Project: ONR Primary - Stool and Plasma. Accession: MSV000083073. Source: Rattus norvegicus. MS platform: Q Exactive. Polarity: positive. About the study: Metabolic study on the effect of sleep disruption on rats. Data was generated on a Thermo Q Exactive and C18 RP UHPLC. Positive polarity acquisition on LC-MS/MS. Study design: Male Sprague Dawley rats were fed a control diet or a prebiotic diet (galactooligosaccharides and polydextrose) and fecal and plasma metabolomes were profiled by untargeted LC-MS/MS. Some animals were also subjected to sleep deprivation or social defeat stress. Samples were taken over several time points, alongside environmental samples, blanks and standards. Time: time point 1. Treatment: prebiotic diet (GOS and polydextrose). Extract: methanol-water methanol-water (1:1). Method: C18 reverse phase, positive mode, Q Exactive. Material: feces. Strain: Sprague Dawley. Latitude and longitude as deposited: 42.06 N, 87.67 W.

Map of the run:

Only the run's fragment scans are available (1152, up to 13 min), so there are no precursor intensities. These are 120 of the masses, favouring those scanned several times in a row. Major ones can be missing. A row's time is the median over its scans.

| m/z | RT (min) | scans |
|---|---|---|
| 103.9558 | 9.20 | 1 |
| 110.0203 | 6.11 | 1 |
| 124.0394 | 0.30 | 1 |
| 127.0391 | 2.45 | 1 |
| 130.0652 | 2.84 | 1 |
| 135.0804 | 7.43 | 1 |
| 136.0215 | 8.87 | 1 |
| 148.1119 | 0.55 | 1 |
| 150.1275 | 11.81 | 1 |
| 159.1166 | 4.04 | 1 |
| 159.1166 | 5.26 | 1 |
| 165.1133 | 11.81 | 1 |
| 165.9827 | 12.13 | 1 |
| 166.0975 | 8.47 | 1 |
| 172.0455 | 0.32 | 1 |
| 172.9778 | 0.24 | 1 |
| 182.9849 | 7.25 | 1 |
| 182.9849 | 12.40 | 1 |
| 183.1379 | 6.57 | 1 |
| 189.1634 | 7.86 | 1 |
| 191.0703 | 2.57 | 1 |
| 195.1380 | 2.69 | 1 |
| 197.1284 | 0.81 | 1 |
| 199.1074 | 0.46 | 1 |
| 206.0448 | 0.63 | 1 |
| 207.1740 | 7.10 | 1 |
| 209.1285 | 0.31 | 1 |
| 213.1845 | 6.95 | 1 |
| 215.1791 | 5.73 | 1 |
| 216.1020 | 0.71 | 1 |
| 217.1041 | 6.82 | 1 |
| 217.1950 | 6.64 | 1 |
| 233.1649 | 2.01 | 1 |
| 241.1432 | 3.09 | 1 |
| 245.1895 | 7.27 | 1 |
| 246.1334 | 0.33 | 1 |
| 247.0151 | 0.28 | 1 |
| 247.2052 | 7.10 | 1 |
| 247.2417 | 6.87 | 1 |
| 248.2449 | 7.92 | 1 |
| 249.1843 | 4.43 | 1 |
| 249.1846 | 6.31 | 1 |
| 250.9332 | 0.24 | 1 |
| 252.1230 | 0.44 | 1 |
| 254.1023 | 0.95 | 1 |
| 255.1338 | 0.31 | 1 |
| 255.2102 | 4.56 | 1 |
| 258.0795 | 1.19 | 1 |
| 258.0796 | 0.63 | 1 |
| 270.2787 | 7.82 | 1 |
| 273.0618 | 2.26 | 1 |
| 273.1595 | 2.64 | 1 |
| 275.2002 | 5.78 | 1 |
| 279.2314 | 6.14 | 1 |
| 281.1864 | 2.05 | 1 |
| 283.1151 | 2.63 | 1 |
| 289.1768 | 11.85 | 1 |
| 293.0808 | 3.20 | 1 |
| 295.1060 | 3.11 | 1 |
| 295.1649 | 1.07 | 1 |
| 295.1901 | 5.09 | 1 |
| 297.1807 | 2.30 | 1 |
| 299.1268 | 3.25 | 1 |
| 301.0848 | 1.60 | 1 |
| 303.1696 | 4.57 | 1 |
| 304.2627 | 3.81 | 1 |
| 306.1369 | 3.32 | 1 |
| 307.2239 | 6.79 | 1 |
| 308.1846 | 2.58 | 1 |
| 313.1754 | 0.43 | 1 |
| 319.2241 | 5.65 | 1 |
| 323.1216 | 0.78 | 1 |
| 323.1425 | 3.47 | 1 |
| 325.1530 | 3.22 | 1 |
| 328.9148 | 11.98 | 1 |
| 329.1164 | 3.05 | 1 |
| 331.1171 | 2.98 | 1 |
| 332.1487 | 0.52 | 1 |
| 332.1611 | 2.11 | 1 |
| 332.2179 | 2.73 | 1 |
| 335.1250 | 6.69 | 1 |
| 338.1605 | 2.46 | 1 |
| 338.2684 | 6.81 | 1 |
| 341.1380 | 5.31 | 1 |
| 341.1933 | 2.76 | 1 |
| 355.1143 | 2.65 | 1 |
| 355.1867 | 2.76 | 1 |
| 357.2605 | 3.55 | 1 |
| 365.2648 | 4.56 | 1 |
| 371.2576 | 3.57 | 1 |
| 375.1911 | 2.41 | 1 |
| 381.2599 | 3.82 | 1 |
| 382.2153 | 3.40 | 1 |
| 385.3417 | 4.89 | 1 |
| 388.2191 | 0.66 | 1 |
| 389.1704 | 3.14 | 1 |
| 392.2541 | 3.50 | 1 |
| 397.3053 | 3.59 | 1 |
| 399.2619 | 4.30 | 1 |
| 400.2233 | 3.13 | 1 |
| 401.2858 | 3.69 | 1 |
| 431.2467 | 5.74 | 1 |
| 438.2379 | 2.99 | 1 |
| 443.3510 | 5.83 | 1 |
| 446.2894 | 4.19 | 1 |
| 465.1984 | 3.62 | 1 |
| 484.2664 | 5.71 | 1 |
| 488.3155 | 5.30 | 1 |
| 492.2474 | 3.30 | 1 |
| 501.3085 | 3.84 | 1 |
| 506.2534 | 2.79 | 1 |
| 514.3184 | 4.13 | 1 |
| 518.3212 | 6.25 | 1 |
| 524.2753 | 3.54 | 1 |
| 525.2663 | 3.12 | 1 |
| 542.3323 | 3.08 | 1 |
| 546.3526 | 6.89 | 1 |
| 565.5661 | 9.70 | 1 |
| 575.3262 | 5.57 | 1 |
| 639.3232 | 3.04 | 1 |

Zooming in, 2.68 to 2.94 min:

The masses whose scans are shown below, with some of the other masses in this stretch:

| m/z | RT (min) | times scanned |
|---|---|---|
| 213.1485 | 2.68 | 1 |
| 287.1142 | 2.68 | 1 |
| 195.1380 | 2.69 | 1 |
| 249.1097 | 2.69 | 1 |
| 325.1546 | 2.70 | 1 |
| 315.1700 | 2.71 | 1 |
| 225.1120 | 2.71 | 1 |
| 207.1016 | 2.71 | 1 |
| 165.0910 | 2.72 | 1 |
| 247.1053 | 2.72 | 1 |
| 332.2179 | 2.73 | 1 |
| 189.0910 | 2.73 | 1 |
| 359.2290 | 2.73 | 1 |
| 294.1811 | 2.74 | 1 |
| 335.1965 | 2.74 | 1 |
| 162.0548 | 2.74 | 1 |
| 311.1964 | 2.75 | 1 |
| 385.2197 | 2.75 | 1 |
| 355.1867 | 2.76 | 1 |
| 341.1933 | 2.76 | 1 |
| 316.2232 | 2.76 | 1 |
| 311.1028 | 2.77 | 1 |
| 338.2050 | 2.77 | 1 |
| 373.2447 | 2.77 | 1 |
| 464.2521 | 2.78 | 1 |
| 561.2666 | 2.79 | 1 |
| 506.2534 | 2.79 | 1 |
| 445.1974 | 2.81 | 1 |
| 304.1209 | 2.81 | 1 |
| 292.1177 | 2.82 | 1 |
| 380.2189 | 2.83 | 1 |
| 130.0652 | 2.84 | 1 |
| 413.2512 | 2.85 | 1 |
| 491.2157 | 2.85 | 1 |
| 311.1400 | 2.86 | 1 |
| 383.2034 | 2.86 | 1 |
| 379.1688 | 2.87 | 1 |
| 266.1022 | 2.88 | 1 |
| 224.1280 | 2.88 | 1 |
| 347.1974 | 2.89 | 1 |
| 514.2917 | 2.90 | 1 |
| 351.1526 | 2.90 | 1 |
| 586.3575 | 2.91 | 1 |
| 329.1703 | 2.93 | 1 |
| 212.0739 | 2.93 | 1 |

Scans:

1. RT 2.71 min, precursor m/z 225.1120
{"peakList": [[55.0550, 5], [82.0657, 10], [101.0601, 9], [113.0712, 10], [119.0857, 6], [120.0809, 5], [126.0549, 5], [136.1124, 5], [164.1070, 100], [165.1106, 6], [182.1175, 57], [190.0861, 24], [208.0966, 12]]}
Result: Ion formula C12H17O4+; adduct and structure open. Another ion of the same compound would help confirm this. Much of the strong signal is not assigned to this ion.

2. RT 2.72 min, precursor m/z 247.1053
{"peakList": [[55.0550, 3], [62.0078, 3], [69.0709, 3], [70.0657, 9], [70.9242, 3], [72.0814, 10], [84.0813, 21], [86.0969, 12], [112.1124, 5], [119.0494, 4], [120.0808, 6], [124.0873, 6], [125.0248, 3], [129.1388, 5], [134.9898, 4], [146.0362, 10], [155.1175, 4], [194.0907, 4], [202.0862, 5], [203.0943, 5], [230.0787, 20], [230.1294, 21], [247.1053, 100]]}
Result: C11H16N2NaO3+; most likely C11H16N2O3 as [M+Na]+. No structure assigned. Another ion of the same compound would help confirm this. Estimated probability 0.80.
Annotated peaks:
- 247.1053 C11H16N2NaO3+ (precursor)
- 230.0787 C11H13NNaO3+ (NH3 lost)
- 155.1175 C8H15N2O+ (C3HNaO2 lost)
- 146.0362 C9H6O2+•
- 120.0808 C8H10N+
- 119.0494 C8H7O+
- 112.1124 C7H14N+
- 86.0969 C5H12N+
- 84.0813 C5H10N+
- 72.0814 C4H10N+
- 70.0657 C4H8N+
- 69.0709 C5H9+
- 55.0550 C4H7+

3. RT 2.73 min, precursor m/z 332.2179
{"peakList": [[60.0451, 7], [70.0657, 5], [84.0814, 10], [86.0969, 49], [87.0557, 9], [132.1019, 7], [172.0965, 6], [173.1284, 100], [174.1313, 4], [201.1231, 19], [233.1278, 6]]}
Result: C15H30N3O5+; most likely C15H29N3O5 as [M+H]+. No structure assigned. Estimated probability 0.97. Likely class: Carboxylic acids and derivatives.
Ranked candidates for C15H29N3O5 [M+H]+:
- 0.16 Ser-Ile-Ile, CCC(C)C(NC(=O)C(NC(=O)C(N)CO)C(C)CC)C(=O)O
- 0.10 Ser-Ile-Leu, CCC(C)C(NC(=O)C(N)CO)C(=O)NC(CC(C)C)C(=O)O
- 0.04 Ser-Leu-Leu, CC(C)CC(NC(=O)C(CC(C)C)NC(=O)C(N)CO)C(=O)O
- 0.04 Ser-Leu-Ile, CCC(C)C(NC(=O)C(CC(C)C)NC(=O)C(N)CO)C(=O)O
- 0.66 other
Annotated peaks:
- 233.1278 C13H17N2O2+
- 201.1231 C9H17N2O3+
- 173.1284 C8H17N2O2+
- 172.0965 C8H14NO3+
- 132.1019 C6H14NO2+
- 87.0557 C3H7N2O+
- 86.0969 C5H12N+
- 84.0814 C5H10N+
- 70.0657 C4H8N+
- 60.0451 C2H6NO+

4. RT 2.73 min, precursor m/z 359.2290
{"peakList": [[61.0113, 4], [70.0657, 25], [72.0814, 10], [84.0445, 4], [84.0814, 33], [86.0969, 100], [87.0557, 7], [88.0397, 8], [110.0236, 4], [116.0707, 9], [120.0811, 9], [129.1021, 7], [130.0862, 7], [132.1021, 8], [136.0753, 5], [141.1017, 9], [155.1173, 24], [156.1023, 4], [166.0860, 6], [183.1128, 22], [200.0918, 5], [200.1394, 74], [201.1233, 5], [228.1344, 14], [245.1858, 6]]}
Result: [M+H]+ of C16H30N4O5; a weak lead is Asn-Leu-Ile, CCC(C)C(NC(=O)C(CC(C)C)NC(=O)C(N)CC(N)=O)C(=O)O or something close to it. Estimated probability 0.52.
Annotated peaks:
- 245.1858 C12H25N2O3+
- 228.1344 C10H18N3O3+
- 201.1233 C9H17N2O3+
- 200.1394 C9H18N3O2+
- 200.0918 C9H14NO4+
- 183.1128 C9H15N2O2+
- 166.0860 C9H12NO2+
- 156.1023 C8H14NO2+
- 155.1173 C8H15N2O+
- 141.1017 C7H13N2O+
- 136.0753 C8H10NO+
- 132.1021 C6H14NO2+
- 130.0862 C6H12NO2+
- 129.1021 C6H13N2O+
- 120.0811 C8H10N+
- 116.0707 C5H10NO2+
- 110.0236 C5H4NO2+
- 88.0397 C3H6NO2+
- 87.0557 C3H7N2O+
- 86.0969 C5H12N+
- 84.0814 C5H10N+
- 84.0445 C4H6NO+
- 72.0814 C4H10N+
- 70.0657 C4H8N+

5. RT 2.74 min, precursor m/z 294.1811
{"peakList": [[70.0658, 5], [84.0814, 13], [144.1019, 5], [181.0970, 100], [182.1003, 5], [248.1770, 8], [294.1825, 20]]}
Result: Tentative composition C15H24N3O3+. Estimated probability 0.69. Likely class: Carboxylic acids and derivatives.
Annotated peaks:
- 294.1825 C15H24N3O3+ (precursor)
- 248.1770 C14H22N3O+ (CH2O2 lost)
- 181.0970 C9H13N2O2+
- 144.1019 C7H14NO2+
- 84.0814 C5H10N+
- 70.0658 C4H8N+

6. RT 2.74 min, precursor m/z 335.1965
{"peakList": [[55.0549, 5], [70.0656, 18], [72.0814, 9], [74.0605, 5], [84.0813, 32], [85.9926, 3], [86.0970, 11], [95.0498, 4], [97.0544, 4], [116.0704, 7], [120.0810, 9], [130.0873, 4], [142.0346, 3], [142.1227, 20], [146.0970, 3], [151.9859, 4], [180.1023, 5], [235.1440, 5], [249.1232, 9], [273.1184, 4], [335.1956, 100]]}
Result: Tentative composition C18H27N2O4+. Another ion of the same compound would help confirm this. Estimated probability 0.68.
Annotated peaks:
- 335.1956 C18H27N2O4+ (precursor)
- 249.1232 C13H17N2O3+ (C5H10O lost)
- 235.1440 C13H19N2O2+
- 180.1023 C10H14NO2+
- 146.0970 C10H12N+
- 142.1227 C8H16NO+
- 130.0873 C6H12NO2+
- 120.0810 C8H10N+
- 116.0704 C5H10NO2+
- 95.0498 C6H7O+
- 86.0970 C5H12N+
- 84.0813 C5H10N+
- 74.0605 C3H8NO+
- 72.0814 C4H10N+
- 70.0656 C4H8N+
- 55.0549 C4H7+

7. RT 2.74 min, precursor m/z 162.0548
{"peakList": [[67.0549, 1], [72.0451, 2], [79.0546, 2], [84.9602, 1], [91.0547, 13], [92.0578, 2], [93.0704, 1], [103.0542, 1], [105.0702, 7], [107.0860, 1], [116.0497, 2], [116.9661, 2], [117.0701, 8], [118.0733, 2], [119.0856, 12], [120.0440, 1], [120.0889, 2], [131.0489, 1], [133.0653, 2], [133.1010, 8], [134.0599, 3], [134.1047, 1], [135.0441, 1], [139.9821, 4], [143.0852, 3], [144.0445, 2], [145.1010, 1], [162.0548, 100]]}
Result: C9H8NO2+; most likely C9H7NO2 as [M+H]+. No structure assigned.

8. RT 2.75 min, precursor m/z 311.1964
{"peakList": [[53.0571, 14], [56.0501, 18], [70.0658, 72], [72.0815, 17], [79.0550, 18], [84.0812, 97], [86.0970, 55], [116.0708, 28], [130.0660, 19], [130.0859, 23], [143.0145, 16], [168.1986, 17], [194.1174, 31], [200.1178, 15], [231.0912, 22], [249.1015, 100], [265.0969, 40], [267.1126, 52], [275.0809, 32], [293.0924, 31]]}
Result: Fragments with one fitting formula: 116.0708 C5H10NO2+, 86.0970 C5H12N+, 84.0812 C5H10N+, 72.0815 C4H10N+, 70.0658 C4H8N+, 56.0501 C3H6N+.

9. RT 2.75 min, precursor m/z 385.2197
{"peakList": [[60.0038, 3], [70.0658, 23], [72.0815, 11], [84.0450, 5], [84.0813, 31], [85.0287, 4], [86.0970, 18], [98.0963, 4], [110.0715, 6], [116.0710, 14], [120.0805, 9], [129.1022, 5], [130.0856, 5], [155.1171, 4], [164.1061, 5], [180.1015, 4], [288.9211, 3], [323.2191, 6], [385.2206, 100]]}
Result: Fragments with one fitting formula: 129.1022 C6H13N2O+, 120.0805 C8H10N+, 116.0710 C5H10NO2+, 110.0715 C5H8N3+, 98.0963 C6H12N+, 86.0970 C5H12N+, 85.0287 C4H5O2+, 84.0813 C5H10N+, 84.0450 C4H6NO+.

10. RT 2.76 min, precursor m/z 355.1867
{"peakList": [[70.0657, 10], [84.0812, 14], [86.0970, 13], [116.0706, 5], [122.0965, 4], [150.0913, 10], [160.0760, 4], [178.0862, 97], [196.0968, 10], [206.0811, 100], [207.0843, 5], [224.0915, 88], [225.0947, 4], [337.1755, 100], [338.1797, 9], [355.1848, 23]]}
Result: Tentative composition C17H27N2O6+. Estimated probability 0.54.
Annotated peaks:
- 355.1848 C17H27N2O6+ (precursor)
- 337.1755 C17H25N2O5+ (H2O lost)
- 224.0915 C11H14NO4+
- 206.0811 C11H12NO3+
- 196.0968 C10H14NO3+
- 178.0862 C10H12NO2+
- 160.0760 C10H10NO+
- 150.0913 C9H12NO+
- 122.0965 C8H12N+
- 116.0706 C5H10NO2+
- 86.0970 C5H12N+
- 84.0812 C5H10N+
- 70.0657 C4H8N+

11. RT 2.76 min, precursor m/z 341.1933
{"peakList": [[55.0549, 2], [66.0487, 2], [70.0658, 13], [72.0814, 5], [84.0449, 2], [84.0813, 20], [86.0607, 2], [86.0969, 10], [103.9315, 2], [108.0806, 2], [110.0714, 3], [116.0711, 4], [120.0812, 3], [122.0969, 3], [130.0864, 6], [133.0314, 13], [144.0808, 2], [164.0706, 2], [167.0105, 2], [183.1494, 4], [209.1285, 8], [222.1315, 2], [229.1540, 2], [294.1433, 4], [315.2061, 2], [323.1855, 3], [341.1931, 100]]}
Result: Fragments with one fitting formula: 144.0808 C10H10N+, 130.0864 C6H12NO2+, 122.0969 C8H12N+, 120.0812 C8H10N+, 116.0711 C5H10NO2+, 110.0714 C5H8N3+, 108.0806 C7H10N+, 86.0969 C5H12N+, 86.0607 C4H8NO+, 84.0813 C5H10N+, 84.0449 C4H6NO+, 72.0814 C4H10N+, 70.0658 C4H8N+.

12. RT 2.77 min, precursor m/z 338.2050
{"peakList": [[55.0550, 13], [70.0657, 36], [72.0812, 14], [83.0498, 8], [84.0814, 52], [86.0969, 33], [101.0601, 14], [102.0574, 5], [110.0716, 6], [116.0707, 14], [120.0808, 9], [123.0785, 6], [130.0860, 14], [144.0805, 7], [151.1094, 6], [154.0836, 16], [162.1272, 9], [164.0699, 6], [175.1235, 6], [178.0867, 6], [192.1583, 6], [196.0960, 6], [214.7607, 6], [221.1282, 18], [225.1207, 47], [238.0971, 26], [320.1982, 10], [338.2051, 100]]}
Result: C15H29N3NaO4+; most likely C15H29N3O4 as [M+Na]+. No structure assigned. This scan alone may not settle the call. Estimated probability 0.88.
Annotated peaks:
- 338.2051 C15H29N3NaO4+ (precursor)
- 225.1207 C9H18N2NaO3+
- 221.1282 C12H17N2O2+
- 178.0867 C10H12NO2+
- 175.1235 C11H15N2+
- 164.0699 C9H10NO2+
- 162.1272 C11H16N+
- 154.0836 C6H13NNaO2+
- 151.1094 C8H16NaO+
- 144.0805 C10H10N+
- 130.0860 C6H12NO2+
- 123.0785 C6H12NaO+
- 120.0808 C8H10N+
- 116.0707 C5H10NO2+
- 110.0716 C5H8N3+
- 101.0601 C5H9O2+
- 86.0969 C5H12N+
- 84.0814 C5H10N+
- 83.0498 C5H7O+
- 72.0812 C4H10N+
- 70.0657 C4H8N+
- 55.0550 C4H7+

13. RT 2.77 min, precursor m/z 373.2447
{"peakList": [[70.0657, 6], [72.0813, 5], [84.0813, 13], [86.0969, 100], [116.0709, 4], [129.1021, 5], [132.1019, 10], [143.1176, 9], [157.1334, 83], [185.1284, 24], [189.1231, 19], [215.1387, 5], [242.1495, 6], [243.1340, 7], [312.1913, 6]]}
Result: C17H33N4O5+; most likely C17H32N4O5 as [M+H]+. No structure assigned. Estimated probability 0.98.
Annotated peaks:
- 312.1913 C15H26N3O4+ (C2H7NO lost)
- 243.1340 C11H19N2O4+
- 242.1495 C11H20N3O3+
- 215.1387 C10H19N2O3+
- 189.1231 C8H17N2O3+
- 185.1284 C9H17N2O2+
- 157.1334 C8H17N2O+
- 143.1176 C7H15N2O+
- 132.1019 C6H14NO2+
- 129.1021 C6H13N2O+
- 116.0709 C5H10NO2+
- 86.0969 C5H12N+
- 84.0813 C5H10N+
- 72.0813 C4H10N+
- 70.0657 C4H8N+

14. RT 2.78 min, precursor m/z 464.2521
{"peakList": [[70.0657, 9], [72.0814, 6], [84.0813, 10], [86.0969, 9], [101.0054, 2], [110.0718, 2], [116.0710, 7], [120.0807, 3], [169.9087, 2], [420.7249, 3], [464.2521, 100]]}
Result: Tentative composition C25H35N3NaO4+. Another ion of the same compound would help confirm this. Estimated probability 0.68.
Annotated peaks:
- 464.2521 C25H35N3NaO4+ (precursor)
- 120.0807 C8H10N+
- 116.0710 C5H10NO2+
- 110.0718 C5H8N3+
- 86.0969 C5H12N+
- 84.0813 C5H10N+
- 72.0814 C4H10N+
- 70.0657 C4H8N+

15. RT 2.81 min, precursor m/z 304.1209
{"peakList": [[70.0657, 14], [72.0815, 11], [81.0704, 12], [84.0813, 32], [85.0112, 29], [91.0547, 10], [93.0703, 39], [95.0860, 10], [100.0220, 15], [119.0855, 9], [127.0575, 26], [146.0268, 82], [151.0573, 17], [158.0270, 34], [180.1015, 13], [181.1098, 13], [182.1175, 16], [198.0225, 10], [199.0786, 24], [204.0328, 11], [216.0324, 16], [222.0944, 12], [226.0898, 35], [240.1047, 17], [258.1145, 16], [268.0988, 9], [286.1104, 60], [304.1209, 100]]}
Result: C13H22NO5S+; most likely C13H21NO5S as [M+H]+. No structure assigned. Estimated probability 0.81.
Annotated peaks:
- 304.1209 C13H22NO5S+ (precursor)
- 286.1104 C13H20NO4S+ (H2O lost)
- 240.1047 C12H18NO2S+ (CH2O2 + H2O lost)
- 226.0898 C11H16NO2S+ (C2H6O3 lost)
- 222.0944 C12H16NOS+
- 216.0324 C8H10NO4S+ (C5H12O lost)
- 204.0328 C7H10NO4S+
- 199.0786 C10H15O2S+
- 182.1175 C10H16NO2+
- 181.1098 C10H15NO2+•
- 180.1015 C10H14NO2+
- 158.0270 C6H8NO2S+
- 151.0573 C9H11S+
- 146.0268 C5H8NO2S+
- 127.0575 C7H11S+
- 119.0855 C9H11+
- 100.0220 C4H6NS+
- 95.0860 C7H11+
- 93.0703 C7H9+
- 91.0547 C7H7+
- 85.0112 C4H5S+
- 84.0813 C5H10N+
- 81.0704 C6H9+
- 72.0815 C4H10N+
- 70.0657 C4H8N+

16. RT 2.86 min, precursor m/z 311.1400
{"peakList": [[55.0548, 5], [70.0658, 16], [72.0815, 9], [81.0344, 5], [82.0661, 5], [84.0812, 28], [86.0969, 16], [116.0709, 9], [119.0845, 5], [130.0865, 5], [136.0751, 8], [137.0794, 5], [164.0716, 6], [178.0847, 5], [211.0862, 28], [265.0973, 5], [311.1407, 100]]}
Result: Fragments with one fitting formula: 130.0865 C6H12NO2+, 116.0709 C5H10NO2+, 86.0969 C5H12N+, 84.0812 C5H10N+, 72.0815 C4H10N+, 70.0658 C4H8N+, 55.0548 C4H7+.

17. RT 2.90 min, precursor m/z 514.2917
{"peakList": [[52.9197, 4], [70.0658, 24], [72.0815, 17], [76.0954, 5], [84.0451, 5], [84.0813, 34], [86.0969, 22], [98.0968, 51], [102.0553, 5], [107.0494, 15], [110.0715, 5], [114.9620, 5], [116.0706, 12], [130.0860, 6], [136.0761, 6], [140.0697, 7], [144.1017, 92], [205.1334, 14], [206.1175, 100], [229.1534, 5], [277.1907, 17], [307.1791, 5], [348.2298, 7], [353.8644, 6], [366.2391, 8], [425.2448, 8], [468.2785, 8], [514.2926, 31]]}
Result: Fragments with one fitting formula: 144.1017 C7H14NO2+, 136.0761 C8H10NO+, 130.0860 C6H12NO2+, 116.0706 C5H10NO2+, 107.0494 C7H7O+, 98.0968 C6H12N+, 86.0969 C5H12N+, 84.0813 C5H10N+, 84.0451 C4H6NO+, 70.0658 C4H8N+.

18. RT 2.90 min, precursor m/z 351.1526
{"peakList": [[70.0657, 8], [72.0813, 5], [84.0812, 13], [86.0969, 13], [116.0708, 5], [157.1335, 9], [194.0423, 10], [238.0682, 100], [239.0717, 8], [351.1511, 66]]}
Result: C15H24N2NaO6+; most likely C15H24N2O6 as [M+Na]+. No structure assigned. Another ion of the same compound would help confirm this. Estimated probability 0.81.
Annotated peaks:
- 351.1511 C15H24N2NaO6+ (precursor)
- 238.0682 C9H13NNaO5+
- 194.0423 C7H9NNaO4+
- 157.1335 C8H17N2O+
- 116.0708 C5H10NO2+
- 86.0969 C5H12N+
- 84.0812 C5H10N+
- 72.0813 C4H10N+
- 70.0657 C4H8N+

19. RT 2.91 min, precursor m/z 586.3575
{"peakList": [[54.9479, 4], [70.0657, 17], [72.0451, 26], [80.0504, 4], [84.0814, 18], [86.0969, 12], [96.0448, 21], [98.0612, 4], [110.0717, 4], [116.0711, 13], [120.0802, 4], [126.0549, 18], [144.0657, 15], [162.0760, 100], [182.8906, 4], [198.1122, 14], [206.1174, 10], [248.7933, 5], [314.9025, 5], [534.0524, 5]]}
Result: Tentative composition C30H52NO10+. The call may need more than this one scan. Estimated probability 0.52.
Annotated peaks:
- 206.1174 C12H16NO2+
- 198.1122 C10H16NO3+
- 162.0760 C6H12NO4+

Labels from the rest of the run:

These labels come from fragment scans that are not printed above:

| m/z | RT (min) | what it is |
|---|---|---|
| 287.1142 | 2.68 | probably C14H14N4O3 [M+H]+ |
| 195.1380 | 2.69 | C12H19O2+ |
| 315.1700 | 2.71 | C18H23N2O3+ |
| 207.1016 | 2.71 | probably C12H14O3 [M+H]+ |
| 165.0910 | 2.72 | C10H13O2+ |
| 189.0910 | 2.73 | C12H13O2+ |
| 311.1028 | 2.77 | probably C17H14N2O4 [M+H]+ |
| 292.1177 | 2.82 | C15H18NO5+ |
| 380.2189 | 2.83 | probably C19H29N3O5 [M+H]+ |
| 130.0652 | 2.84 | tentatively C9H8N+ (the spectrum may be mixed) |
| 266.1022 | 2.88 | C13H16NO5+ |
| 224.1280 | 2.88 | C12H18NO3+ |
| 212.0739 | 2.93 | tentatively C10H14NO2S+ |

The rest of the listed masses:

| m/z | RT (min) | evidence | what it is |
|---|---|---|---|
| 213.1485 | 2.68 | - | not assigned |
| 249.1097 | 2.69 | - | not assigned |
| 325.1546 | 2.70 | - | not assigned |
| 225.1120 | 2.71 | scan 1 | probably C12H17O4+ (the spectrum may be mixed) |
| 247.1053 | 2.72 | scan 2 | probably C11H16N2O3 [M+Na]+ |
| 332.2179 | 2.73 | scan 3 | probably C15H29N3O5 [M+H]+ |
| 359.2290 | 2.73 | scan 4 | tentatively Asn-Leu-Ile or an isomer, C16H30N4O5 [M+H]+ |
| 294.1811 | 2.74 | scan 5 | tentatively C15H24N3O3+ |
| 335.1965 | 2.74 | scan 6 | tentatively C18H27N2O4+ |
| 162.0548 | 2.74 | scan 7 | probably C9H7NO2 [M+H]+ |
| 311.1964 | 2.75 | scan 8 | not assigned |
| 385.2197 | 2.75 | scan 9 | not assigned |
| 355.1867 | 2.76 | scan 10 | tentatively C17H27N2O6+ |
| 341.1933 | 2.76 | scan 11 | not assigned |
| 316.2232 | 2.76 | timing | probably [M+H]+ of the molecule that gives 338.2050 (C15H29N3O4) |
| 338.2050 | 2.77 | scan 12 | probably C15H29N3O4 [M+Na]+ |
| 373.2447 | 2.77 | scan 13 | probably C17H32N4O5 [M+H]+ |
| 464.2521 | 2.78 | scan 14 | tentatively C25H35N3NaO4+ |
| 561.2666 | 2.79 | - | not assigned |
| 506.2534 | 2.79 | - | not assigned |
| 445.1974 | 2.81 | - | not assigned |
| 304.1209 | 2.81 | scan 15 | probably C13H21NO5S [M+H]+ |
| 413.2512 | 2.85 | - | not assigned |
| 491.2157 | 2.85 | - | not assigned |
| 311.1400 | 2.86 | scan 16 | not assigned |
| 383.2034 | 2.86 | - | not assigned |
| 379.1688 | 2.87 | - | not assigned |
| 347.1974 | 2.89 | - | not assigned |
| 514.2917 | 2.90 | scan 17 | not assigned |
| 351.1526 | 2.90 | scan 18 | probably C15H24N2O6 [M+Na]+ |
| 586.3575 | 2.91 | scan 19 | tentatively C30H52NO10+ |
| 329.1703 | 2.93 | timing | probably [M+H]+ of the molecule that gives 351.1526 (C15H24N2O6) |

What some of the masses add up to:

- At 2.77 min, 2 masses probably come from one molecule, C15H29N3O4: 338.2050 [M+Na]+ and 316.2232 [M+H]+.
- At 2.90 min, 2 masses probably come from one molecule, C15H24N2O6: 351.1526 [M+Na]+ and 329.1703 [M+H]+.